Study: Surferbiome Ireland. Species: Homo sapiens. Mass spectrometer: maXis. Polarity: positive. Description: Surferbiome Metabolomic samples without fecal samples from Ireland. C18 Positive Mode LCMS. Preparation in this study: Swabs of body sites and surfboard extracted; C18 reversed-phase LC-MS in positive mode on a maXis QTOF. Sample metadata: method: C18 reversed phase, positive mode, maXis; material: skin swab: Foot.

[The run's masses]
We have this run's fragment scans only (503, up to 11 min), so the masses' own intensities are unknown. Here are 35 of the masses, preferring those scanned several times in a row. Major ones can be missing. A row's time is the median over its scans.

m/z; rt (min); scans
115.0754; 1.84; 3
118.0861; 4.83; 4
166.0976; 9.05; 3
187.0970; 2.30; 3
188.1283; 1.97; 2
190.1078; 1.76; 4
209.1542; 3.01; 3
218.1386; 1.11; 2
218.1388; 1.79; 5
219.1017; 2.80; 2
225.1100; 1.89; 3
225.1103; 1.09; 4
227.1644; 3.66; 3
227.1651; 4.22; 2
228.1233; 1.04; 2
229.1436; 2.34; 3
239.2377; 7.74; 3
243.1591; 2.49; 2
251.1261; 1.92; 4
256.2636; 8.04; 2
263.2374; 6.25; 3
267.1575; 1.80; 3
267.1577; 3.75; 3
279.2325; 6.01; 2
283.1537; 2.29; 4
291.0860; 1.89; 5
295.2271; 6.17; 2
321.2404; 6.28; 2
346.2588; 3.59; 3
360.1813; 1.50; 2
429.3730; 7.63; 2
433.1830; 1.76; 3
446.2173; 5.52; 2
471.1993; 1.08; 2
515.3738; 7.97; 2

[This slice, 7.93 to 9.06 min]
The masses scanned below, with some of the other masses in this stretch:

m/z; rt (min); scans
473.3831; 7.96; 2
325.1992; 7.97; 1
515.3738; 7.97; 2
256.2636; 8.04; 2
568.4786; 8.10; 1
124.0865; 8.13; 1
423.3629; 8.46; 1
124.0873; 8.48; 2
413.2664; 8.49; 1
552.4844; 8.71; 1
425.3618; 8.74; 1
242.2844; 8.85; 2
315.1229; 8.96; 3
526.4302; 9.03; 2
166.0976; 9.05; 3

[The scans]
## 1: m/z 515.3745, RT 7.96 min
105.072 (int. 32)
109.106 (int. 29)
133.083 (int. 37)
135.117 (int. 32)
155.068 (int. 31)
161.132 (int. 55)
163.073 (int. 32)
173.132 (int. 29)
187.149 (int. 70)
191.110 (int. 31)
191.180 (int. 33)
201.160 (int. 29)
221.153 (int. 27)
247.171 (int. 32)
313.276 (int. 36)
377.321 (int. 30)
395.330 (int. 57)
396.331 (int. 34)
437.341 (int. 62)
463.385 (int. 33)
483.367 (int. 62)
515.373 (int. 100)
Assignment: The ion is C32H51O5+.

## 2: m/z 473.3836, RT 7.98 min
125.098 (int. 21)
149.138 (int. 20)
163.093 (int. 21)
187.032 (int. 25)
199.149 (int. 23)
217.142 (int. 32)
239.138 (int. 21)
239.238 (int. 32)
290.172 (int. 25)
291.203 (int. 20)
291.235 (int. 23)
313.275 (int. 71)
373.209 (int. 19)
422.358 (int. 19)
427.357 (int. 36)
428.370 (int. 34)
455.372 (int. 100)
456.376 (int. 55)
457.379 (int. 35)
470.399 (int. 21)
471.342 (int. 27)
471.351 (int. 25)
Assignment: The ion is C27H53O6+. This scan alone may not settle the call. Much of the strong signal is not assigned to this ion.

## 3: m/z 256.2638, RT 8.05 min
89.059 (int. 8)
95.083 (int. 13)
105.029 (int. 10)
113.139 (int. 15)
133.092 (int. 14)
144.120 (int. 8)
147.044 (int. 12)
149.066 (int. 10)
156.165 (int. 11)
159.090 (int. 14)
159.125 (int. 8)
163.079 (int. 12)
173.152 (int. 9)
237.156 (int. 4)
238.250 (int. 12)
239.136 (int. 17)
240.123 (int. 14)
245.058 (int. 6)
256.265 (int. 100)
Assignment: Best ion formula, uncertain: C16H34NO+. This scan alone may not settle the call.

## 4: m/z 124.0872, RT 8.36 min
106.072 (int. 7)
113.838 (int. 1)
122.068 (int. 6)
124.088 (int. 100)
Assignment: Likely formula C6H9N3 ([M+H]+, ion C6H10N3+).

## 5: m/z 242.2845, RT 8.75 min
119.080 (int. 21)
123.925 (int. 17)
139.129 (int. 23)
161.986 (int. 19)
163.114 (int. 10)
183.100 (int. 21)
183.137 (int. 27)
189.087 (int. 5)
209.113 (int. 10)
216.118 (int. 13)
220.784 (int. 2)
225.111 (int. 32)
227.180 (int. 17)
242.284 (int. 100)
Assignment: Best ion formula, uncertain: C16H36N+. Much of the strong signal is not assigned to this ion.

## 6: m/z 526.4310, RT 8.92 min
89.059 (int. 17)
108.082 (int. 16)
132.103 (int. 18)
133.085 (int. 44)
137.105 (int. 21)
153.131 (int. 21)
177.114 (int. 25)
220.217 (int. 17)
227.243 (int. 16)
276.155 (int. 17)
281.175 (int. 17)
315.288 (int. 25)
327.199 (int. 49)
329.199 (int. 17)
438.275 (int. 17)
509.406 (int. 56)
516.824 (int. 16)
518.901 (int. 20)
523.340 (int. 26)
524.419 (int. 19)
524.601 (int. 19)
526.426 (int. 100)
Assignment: Small ions: 89.059 C4H9O2+. Often a marker: 89.059 (polyethylene glycol unit); isomers are possible.

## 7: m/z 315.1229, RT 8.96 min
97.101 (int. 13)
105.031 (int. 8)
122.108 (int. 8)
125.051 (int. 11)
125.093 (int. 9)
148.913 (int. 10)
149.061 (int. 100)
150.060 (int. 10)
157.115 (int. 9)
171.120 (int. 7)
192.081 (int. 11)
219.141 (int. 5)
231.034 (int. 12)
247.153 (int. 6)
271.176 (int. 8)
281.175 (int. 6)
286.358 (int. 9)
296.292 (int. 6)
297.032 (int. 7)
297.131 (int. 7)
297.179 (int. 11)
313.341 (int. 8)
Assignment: [M+H]+ of C18H18O5; a weak lead is Diethylene glycol dibenzoate, O=C(OCCOCCOC(=O)c1ccccc1)c1ccccc1 or something close to it. Estimated probability 0.57.
Candidates for C18H18O5 [M+H]+, with the chance of each:
  0.43 Diethylene glycol dibenzoate, O=C(OCCOCCOC(=O)c1ccccc1)c1ccccc1
  0.57 none of these
Assigned peaks:
  m/z 97.101 C7H13+
  m/z 149.061 C9H9O2+

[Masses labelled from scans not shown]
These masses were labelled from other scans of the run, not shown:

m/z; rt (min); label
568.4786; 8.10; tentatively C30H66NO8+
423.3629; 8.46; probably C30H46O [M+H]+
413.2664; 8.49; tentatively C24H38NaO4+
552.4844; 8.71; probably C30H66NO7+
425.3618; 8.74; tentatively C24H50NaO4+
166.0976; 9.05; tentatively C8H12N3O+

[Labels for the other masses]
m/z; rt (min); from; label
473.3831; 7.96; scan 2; probably C27H53O6+ (the spectrum may be mixed)
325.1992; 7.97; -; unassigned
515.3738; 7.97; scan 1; probably C32H51O5+
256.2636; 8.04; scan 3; tentatively C16H34NO+
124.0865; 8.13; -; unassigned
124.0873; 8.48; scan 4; probably C6H9N3 [M+H]+
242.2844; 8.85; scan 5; tentatively C16H36N+ (the spectrum may be mixed)
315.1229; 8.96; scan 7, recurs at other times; tentatively Diethylene glycol dibenzoate or an isomer, C18H18O5 [M+H]+, usually a lab contaminant (perhaps background, or a peak's tail)
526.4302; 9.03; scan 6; unassigned